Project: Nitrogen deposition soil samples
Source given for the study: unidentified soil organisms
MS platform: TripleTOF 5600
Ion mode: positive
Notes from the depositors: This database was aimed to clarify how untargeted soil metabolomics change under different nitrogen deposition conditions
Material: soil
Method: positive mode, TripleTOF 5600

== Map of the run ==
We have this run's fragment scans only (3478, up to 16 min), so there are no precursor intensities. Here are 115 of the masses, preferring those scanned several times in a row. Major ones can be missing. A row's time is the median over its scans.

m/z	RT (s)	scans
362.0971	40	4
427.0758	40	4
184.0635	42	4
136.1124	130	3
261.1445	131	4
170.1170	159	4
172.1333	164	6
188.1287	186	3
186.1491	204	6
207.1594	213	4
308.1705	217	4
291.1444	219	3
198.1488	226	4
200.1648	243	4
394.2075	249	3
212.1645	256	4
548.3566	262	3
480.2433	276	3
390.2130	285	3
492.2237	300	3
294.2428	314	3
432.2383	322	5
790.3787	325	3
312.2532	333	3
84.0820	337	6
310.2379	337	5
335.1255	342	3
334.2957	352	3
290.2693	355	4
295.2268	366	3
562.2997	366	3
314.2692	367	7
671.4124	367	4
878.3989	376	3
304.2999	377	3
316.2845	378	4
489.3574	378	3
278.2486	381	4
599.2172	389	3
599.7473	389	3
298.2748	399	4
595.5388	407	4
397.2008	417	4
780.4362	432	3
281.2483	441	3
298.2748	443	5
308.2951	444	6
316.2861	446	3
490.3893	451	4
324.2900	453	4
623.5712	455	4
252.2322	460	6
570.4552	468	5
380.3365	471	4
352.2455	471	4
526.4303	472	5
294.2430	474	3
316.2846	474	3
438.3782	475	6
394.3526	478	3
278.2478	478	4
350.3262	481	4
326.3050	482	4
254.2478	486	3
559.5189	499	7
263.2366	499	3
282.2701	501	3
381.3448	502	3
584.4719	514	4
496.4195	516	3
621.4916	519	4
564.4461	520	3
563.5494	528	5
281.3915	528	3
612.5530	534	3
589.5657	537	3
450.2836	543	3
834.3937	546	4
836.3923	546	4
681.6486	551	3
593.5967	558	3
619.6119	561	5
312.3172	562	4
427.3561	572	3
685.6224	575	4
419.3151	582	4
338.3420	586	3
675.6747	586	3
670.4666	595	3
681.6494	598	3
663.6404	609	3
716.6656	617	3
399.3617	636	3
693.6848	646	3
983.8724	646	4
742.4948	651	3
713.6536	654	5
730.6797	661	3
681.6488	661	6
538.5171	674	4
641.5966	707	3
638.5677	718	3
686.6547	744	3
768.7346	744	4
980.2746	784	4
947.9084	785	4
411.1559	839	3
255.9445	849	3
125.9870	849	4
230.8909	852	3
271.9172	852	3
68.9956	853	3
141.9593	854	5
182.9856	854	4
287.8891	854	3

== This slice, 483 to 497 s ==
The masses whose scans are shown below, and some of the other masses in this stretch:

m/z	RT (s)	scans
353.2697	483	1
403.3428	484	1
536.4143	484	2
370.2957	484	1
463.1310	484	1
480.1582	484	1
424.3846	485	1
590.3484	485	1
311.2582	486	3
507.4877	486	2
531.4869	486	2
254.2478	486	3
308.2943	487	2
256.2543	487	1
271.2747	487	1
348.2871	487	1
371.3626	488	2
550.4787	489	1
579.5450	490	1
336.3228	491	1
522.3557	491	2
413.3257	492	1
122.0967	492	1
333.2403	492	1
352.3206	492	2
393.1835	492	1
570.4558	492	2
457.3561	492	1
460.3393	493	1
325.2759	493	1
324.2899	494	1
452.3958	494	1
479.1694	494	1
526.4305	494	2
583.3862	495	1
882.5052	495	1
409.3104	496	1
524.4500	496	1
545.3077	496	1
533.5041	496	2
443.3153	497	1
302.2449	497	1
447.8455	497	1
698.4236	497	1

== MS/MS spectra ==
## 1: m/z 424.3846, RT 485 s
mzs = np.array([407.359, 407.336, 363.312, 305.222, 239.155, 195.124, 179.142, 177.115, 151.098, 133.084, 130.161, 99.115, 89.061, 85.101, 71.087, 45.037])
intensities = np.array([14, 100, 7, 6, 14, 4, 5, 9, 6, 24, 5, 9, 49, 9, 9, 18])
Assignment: Precursor loses NH3 to 407.359. Small ions: 130.161 C8H20N+, 99.115 C7H15+, 89.061 C4H9O2+, 85.101 C6H13+, 71.087 C5H11+. Formula: undetermined. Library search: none.

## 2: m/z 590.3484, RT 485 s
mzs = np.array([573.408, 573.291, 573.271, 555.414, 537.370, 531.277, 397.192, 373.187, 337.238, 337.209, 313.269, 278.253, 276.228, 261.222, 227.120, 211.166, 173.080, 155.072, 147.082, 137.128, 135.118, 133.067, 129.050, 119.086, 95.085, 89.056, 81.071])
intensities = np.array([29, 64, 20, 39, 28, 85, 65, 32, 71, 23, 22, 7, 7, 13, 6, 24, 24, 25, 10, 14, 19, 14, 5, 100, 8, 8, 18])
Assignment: Precursor loses C3H9N to 531.277. Small ions: 135.118 C10H15+, 81.071 C6H9+. Formula: undetermined. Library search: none.

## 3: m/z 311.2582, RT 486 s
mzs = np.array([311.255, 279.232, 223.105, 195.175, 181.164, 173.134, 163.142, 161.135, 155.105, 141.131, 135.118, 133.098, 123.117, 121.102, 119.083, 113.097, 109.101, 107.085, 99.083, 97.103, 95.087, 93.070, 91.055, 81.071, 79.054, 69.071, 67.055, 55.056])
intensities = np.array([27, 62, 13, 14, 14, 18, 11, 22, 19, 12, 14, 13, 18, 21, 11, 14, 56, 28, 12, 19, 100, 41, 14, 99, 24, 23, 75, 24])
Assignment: Ion formula C19H35O3+; adduct and structure open. (p = 1.00).
Assigned peaks:
m/z 311.255 C19H35O3+ (precursor)
m/z 279.232 C18H31O2+
m/z 195.175 C13H23O+
m/z 155.105 C9H15O2+
m/z 135.118 C10H15+
m/z 123.117 C9H15+
m/z 121.102 C9H13+
m/z 113.097 C7H13O+
m/z 109.101 C8H13+
m/z 107.085 C8H11+
m/z 95.087 C7H11+
m/z 93.070 C7H9+
m/z 91.055 C7H7+
m/z 81.071 C6H9+
m/z 79.054 C6H7+
m/z 69.071 C5H9+
m/z 67.055 C5H7+

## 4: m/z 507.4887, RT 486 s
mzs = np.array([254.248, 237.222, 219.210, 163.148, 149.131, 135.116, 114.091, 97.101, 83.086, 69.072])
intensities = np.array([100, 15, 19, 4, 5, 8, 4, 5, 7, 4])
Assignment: Ion formula C32H63N2O2+; adduct and structure open. (p = 0.91).
Assigned peaks:
m/z 254.248 C16H32NO+
m/z 237.222 C16H29O+
m/z 219.210 C16H27+
m/z 163.148 C12H19+
m/z 149.131 C11H17+
m/z 135.116 C10H15+
m/z 114.091 C6H12NO+
m/z 97.101 C7H13+
m/z 83.086 C6H11+

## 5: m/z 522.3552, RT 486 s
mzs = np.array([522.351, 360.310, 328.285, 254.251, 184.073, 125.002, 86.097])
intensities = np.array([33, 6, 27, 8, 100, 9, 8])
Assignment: Ion formula C26H53NO7P+; adduct and structure open. (p = 1.00). Likely class: Glycerophospholipids.
Assigned peaks:
m/z 522.351 C26H53NO7P+ (precursor)
m/z 360.310 C20H42NO4+
m/z 328.285 C19H38NO3+
m/z 184.073 C5H15NO4P+
m/z 86.097 C5H12N+

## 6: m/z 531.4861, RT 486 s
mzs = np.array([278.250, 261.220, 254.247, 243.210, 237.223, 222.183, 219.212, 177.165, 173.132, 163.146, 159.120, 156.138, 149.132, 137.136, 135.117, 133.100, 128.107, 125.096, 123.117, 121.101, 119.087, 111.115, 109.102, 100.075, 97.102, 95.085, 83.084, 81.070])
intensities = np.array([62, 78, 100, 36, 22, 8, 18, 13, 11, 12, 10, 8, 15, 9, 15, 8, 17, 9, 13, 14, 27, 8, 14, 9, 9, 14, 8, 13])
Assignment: Small ions: 109.102 C8H13+, 97.102 C7H13+, 83.084 C6H11+. Tentative formulas, best first: C34H63N2O2+ 0.23. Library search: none.

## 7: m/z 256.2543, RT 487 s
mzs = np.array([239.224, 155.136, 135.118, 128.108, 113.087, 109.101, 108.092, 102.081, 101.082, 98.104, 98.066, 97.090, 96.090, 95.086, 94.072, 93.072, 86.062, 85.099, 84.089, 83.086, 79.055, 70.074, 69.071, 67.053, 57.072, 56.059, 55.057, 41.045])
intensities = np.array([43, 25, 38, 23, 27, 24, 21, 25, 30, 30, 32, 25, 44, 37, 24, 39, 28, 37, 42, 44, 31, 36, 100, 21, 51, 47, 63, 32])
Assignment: Best ion formula, uncertain: C16H32NO+. The selected precursor is its M+2 isotope peak.

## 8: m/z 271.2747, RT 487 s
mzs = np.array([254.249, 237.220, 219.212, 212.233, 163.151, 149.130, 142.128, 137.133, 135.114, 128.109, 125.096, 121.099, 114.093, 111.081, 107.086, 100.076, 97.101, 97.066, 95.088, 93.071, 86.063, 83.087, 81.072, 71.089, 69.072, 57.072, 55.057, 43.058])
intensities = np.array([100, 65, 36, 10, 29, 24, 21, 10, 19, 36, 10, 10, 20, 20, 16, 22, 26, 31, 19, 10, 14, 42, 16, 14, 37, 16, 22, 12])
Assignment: Ion formula C16H35N2O+; adduct and structure open. Another ion of the same compound would help confirm this. Some main peaks are unassigned, so the spectrum may be mixed.

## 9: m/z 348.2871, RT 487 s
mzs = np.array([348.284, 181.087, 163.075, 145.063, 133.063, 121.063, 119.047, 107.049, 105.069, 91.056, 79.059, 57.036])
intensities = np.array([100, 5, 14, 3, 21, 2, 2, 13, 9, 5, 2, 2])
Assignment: Ion formula C20H39NNaO2+; adduct and structure open. Another ion of the same compound would help confirm this. (p = 0.98).
Assigned peaks:
m/z 348.284 C20H39NNaO2+ (precursor)
m/z 133.063 C7H10NaO+
m/z 121.063 C6H10NaO+
m/z 119.047 C6H8NaO+
m/z 107.049 C7H7O+
m/z 91.056 C7H7+

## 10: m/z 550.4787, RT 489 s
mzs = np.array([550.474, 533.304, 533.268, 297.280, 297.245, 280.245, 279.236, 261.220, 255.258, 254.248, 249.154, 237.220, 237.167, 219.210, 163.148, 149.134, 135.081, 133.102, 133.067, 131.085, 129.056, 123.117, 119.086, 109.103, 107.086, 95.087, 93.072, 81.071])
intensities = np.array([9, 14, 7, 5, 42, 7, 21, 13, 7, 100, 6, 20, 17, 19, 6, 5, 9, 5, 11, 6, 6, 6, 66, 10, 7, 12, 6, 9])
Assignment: Best ion formula, uncertain: C34H64NO4+. (p = 0.51).
Assigned peaks:
m/z 297.280 C19H37O2+
m/z 261.220 C18H29O+
m/z 254.248 C16H32NO+
m/z 237.220 C16H29O+
m/z 219.210 C16H27+
m/z 163.148 C12H19+
m/z 149.134 C11H17+
m/z 135.081 C9H11O+
m/z 133.102 C10H13+
m/z 131.085 C10H11+
m/z 129.056 C6H9O3+
m/z 123.117 C9H15+
m/z 119.086 C9H11+
m/z 109.103 C8H13+
m/z 107.086 C8H11+
m/z 95.087 C7H11+
m/z 93.072 C7H9+
m/z 81.071 C6H9+

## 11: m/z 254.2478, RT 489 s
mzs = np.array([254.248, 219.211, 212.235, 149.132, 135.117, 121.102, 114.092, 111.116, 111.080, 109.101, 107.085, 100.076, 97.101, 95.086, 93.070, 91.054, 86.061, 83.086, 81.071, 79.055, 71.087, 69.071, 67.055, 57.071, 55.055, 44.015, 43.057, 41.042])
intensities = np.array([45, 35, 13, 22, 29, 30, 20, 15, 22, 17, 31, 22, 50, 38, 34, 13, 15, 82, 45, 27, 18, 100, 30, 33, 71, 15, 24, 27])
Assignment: Level 3: related to FA 18:1 amide, with -C2H4 (-28.0313 Da). (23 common, 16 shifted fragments) That gives C16H31NO ([M+H]+). Likely change: C2H4 fewer (chain two carbons shorter).
Assigned peaks:
m/z 254.248 C16H32NO+ (precursor)
m/z 219.211 C16H27+
m/z 135.117 C10H15+
m/z 121.102 C9H13+
m/z 114.092 C6H12NO+
m/z 111.116 C8H15+
m/z 111.080 C7H11O+
m/z 109.101 C8H13+
m/z 107.085 C8H11+
m/z 100.076 C5H10NO+
m/z 97.101 C7H13+
m/z 95.086 C7H11+
m/z 93.070 C7H9+
m/z 86.061 C4H8NO+
m/z 83.086 C6H11+
m/z 81.071 C6H9+
m/z 79.055 C6H7+
m/z 71.087 C5H11+
m/z 69.071 C5H9+
m/z 67.055 C5H7+
m/z 57.071 C4H9+
m/z 55.055 C4H7+
m/z 44.015 CH2NO+

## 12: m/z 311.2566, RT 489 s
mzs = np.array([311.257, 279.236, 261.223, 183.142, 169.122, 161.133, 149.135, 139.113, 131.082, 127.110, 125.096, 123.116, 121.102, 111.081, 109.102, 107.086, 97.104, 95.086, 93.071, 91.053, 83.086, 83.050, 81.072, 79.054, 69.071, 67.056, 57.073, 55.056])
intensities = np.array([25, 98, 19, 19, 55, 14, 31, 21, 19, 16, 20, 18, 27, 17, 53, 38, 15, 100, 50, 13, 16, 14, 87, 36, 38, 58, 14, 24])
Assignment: Probably FA 18:2;O methyl ester, C19H34O3, as [M+H]+. (p = 0.78).
Assigned peaks:
m/z 311.257 C19H35O3+ (precursor)
m/z 261.223 C18H29O+
m/z 169.122 C10H17O2+
m/z 161.133 C12H17+
m/z 139.113 C9H15O+
m/z 127.110 C8H15O+
m/z 125.096 C8H13O+
m/z 123.116 C9H15+
m/z 121.102 C9H13+
m/z 111.081 C7H11O+
m/z 109.102 C8H13+
m/z 107.086 C8H11+
m/z 95.086 C7H11+
m/z 93.071 C7H9+
m/z 91.053 C7H7+
m/z 83.086 C6H11+
m/z 83.050 C5H7O+
m/z 79.054 C6H7+
m/z 69.071 C5H9+

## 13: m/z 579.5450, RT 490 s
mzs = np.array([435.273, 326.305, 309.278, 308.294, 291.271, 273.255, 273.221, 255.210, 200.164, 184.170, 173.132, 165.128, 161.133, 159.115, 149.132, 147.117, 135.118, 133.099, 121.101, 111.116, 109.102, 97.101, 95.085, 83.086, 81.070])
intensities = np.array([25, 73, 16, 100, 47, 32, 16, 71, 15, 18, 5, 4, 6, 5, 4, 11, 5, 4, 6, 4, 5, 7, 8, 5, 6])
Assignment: Small ions: 161.133 C12H17+, 135.118 C10H15+, 121.101 C9H13+, 97.101 C7H13+, 83.086 C6H11+, 81.070 C6H9+. Tentative formulas, best first: C36H71N2O3+ 0.29. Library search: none.

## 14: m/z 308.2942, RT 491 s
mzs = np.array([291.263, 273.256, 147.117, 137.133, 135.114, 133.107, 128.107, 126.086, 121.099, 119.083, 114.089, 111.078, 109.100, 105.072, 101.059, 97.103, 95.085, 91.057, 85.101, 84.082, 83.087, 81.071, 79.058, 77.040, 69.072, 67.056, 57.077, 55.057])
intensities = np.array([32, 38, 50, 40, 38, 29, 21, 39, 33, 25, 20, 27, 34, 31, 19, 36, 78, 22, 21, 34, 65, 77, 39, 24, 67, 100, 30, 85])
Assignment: Ion formula C20H38NO+; adduct and structure open. Some main peaks are unassigned, so the spectrum may be mixed.

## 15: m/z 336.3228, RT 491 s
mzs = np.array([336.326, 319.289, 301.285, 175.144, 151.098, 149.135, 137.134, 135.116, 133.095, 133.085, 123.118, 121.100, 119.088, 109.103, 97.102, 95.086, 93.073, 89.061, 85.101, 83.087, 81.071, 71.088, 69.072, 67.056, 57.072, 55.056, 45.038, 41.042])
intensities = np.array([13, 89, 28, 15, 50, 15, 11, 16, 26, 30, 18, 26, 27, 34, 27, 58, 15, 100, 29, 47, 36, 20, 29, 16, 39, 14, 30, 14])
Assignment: Best ion formula, uncertain: C22H42NO+. This scan alone may not settle the call.

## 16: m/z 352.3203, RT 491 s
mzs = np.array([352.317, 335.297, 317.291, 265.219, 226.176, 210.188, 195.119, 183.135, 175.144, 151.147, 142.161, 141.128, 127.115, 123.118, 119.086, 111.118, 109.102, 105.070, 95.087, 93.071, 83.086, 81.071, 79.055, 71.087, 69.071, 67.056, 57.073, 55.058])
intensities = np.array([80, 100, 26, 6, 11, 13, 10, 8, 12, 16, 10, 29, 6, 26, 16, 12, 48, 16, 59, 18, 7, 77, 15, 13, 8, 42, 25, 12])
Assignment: Precursor loses NH3 to 335.297. Tentative formulas, best first: C22H42NO2+ 0.90. Top candidate: [M+H]+ of C22H41NO2. If C22H42NO2+: assigned product ions: 335.297 C22H39O2+, 265.219 C17H29O2+, 151.147 C11H19+, 142.161 C9H20N+, 141.128 C9H17O+, 123.118 C9H15+, 119.086 C9H11+, 111.118 C8H15+, 109.102 C8H13+, 105.070 C8H9+, 95.087 C7H11+, 93.071 C7H9+, 83.086 C6H11+, 81.071 C6H9+, 79.055 C6H7+, 71.087 C5H11+, 69.071 C5H9+. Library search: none. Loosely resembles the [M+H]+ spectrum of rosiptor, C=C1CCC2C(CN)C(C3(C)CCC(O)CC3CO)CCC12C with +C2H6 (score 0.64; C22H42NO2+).

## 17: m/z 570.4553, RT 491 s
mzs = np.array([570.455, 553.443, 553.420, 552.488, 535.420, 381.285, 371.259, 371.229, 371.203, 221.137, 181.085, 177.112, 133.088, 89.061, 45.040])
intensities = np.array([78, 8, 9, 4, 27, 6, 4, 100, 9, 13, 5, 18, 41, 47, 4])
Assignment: Ion C29H64NO9+, likely [M+NH4]+ of C29H60O9; structure open. (p = 0.89).
Assigned peaks:
m/z 570.455 C29H64NO9+ (precursor)
m/z 535.420 C29H59O8+
m/z 381.285 C19H41O7+
m/z 371.229 C16H35O9+
m/z 221.137 C10H21O5+
m/z 181.085 C10H13O3+
m/z 177.112 C8H17O4+
m/z 133.088 C6H13O3+
m/z 89.061 C4H9O2+
Candidates for C29H60O9 [M+NH4]+, with the chance of each:
0.23 CCCCCCCCCCCC(C)OCCOCCOCCOCCOCCOCCOCCOCCO
0.06 CCCCCCCCCCCCCOCCOCCOCCOCCOCCOCCOCCOCCO
0.03 CCCCCCC(CCCCCC)OCCOCCOCCOCCOCCOCCOCCOCCO (in silico)
0.68 something else

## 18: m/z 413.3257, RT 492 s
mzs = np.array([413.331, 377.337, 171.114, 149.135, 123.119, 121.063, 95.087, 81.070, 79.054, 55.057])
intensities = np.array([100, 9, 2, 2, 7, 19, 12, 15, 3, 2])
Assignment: Best ion formula, uncertain: C24H45O5+. This scan alone may not settle the call.

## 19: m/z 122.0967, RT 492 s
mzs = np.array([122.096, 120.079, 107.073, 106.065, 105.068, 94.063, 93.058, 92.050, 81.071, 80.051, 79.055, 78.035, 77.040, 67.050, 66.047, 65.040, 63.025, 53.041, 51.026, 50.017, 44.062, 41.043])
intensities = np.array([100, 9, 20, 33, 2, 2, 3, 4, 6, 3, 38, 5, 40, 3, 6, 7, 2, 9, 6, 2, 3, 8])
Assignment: Ion C8H12N+, likely [M+H]+ of C8H11N; structure open. (p = 0.98). Likely class: Pyridines and derivatives.
Assigned peaks:
m/z 122.096 C8H12N+ (precursor)
m/z 106.065 C7H8N+
m/z 92.050 C6H6N+
m/z 81.071 C6H9+
m/z 79.055 C6H7+
m/z 78.035 C5H4N+
m/z 77.040 C6H5+
m/z 65.040 C5H5+
Candidates for C8H11N [M+H]+, with the chance of each:
0.28 2,4,6-Trimethylpyridine, Cc1cc(C)nc(C)c1
0.06 2,3,6-trimethylpyridine, Cc1ccc(C)c(C)n1
0.04 2,3,5-Trimethylpyridine, Cc1cnc(C)c(C)c1
0.62 something else

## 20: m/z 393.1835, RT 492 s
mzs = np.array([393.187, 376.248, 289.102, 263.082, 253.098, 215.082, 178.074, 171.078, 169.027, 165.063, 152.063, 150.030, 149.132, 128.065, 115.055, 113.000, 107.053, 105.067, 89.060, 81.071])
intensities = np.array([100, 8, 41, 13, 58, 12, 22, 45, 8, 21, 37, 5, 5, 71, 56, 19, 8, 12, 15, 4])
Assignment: Small ions: 115.055 C9H7+, 89.060 C4H9O2+, 81.071 C6H9+. Tentative formulas, best first: C20H29N2O4S+ 0.19. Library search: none.

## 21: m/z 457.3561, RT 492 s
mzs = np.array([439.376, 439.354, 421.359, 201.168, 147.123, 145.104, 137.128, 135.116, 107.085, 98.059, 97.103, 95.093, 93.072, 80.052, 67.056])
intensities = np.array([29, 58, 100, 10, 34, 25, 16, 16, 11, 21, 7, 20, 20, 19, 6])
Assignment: Small ions: 147.123 C5H15N4O+, 67.056 C5H7+. Formula: undetermined. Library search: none.

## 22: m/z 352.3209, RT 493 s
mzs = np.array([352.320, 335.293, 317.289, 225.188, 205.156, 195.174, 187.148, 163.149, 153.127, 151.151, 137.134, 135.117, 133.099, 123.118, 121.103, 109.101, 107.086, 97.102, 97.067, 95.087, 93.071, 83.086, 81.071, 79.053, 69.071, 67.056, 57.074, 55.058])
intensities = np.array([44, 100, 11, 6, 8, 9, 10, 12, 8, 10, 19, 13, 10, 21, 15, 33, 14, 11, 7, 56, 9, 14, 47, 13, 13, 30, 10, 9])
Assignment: Ion C22H42NO2+, likely [M+NH4]+ of C22H38O2; structure open. (p = 0.90). Likely class: Fatty Acyls.
Assigned peaks:
m/z 352.320 C22H42NO2+ (precursor)
m/z 335.293 C22H39O2+
m/z 195.174 C13H23O+
m/z 187.148 C14H19+
m/z 163.149 C12H19+
m/z 153.127 C10H17O+
m/z 137.134 C10H17+
m/z 135.117 C10H15+
m/z 123.118 C9H15+
m/z 109.101 C8H13+
m/z 107.086 C8H11+
m/z 97.102 C7H13+
m/z 95.087 C7H11+
m/z 93.071 C7H9+
m/z 83.086 C6H11+
m/z 81.071 C6H9+
m/z 79.053 C6H7+
m/z 69.071 C5H9+
m/z 67.056 C5H7+

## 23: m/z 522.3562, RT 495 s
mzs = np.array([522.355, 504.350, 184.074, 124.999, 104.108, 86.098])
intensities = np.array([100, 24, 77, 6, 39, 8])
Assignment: Level 3: LPC 18:1 | C26H52NO7P | [M+H]+.
Assigned peaks:
m/z 522.355 C26H53NO7P+ (precursor)
m/z 504.350 C26H51NO6P+
m/z 184.074 C5H15NO4P+
m/z 124.999 C2H6O4P+
m/z 104.108 C5H14NO+

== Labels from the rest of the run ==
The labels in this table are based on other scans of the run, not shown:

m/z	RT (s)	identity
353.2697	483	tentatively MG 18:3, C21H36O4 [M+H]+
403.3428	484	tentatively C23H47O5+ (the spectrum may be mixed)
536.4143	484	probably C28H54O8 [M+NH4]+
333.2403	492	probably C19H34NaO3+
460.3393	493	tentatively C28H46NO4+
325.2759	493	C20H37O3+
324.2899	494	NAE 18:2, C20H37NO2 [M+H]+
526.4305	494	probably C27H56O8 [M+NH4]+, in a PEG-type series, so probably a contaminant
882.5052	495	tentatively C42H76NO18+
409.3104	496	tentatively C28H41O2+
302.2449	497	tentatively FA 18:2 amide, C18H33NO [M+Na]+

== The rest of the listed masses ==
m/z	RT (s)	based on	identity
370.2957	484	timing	probably [M+NH4]+ of the molecule that gives 353.2697 (tentatively MG 18:3)
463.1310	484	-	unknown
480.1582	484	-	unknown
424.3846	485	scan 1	unknown
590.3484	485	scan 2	unknown
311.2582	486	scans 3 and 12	likely FA 18:2;O methyl ester, C19H34O3 [M+H]+
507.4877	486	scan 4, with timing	probably [2M+H]+ of the molecule that gives 254.2478 (C16H31NO)
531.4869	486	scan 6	unknown
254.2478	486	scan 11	probably C16H31NO [M+H]+
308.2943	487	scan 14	probably C20H38NO+ (the spectrum may be mixed)
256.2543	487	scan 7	perhaps an isotope peak of C16H32NO+
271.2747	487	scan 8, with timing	probably [M+NH4]+ of the molecule that gives 254.2478 (C16H31NO)
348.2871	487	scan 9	probably C20H39NNaO2+
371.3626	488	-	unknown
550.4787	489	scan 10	tentatively C34H64NO4+
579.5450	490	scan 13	unknown
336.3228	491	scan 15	tentatively C22H42NO+
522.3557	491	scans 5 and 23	LPC 18:1, C26H52NO7P [M+H]+
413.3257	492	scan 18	tentatively C24H45O5+
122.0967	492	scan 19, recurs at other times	probably C8H11N [M+H]+ (perhaps background, or a peak's tail)
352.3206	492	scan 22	probably C22H38O2 [M+NH4]+
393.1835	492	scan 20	unknown
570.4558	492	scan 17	probably C29H60O9 [M+NH4]+, in a PEG-type series, so probably a contaminant
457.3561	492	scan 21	unknown
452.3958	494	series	probably a PEG-type polymer or detergent, in a series with steps of C2H4O
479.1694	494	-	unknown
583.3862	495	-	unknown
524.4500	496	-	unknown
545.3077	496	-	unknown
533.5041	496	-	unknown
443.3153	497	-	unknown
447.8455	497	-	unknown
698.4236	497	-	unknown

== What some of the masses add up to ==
- At 483 s, 2 masses probably come from one molecule, tentatively MG 18:3 (C21H36O4): 353.2697 [M+H]+ and 370.2957 [M+NH4]+.
- At 486 s, 3 masses probably come from one molecule, C16H31NO: 254.2478 [M+H]+, 271.2747 [M+NH4]+ and 507.4877 [2M+H]+.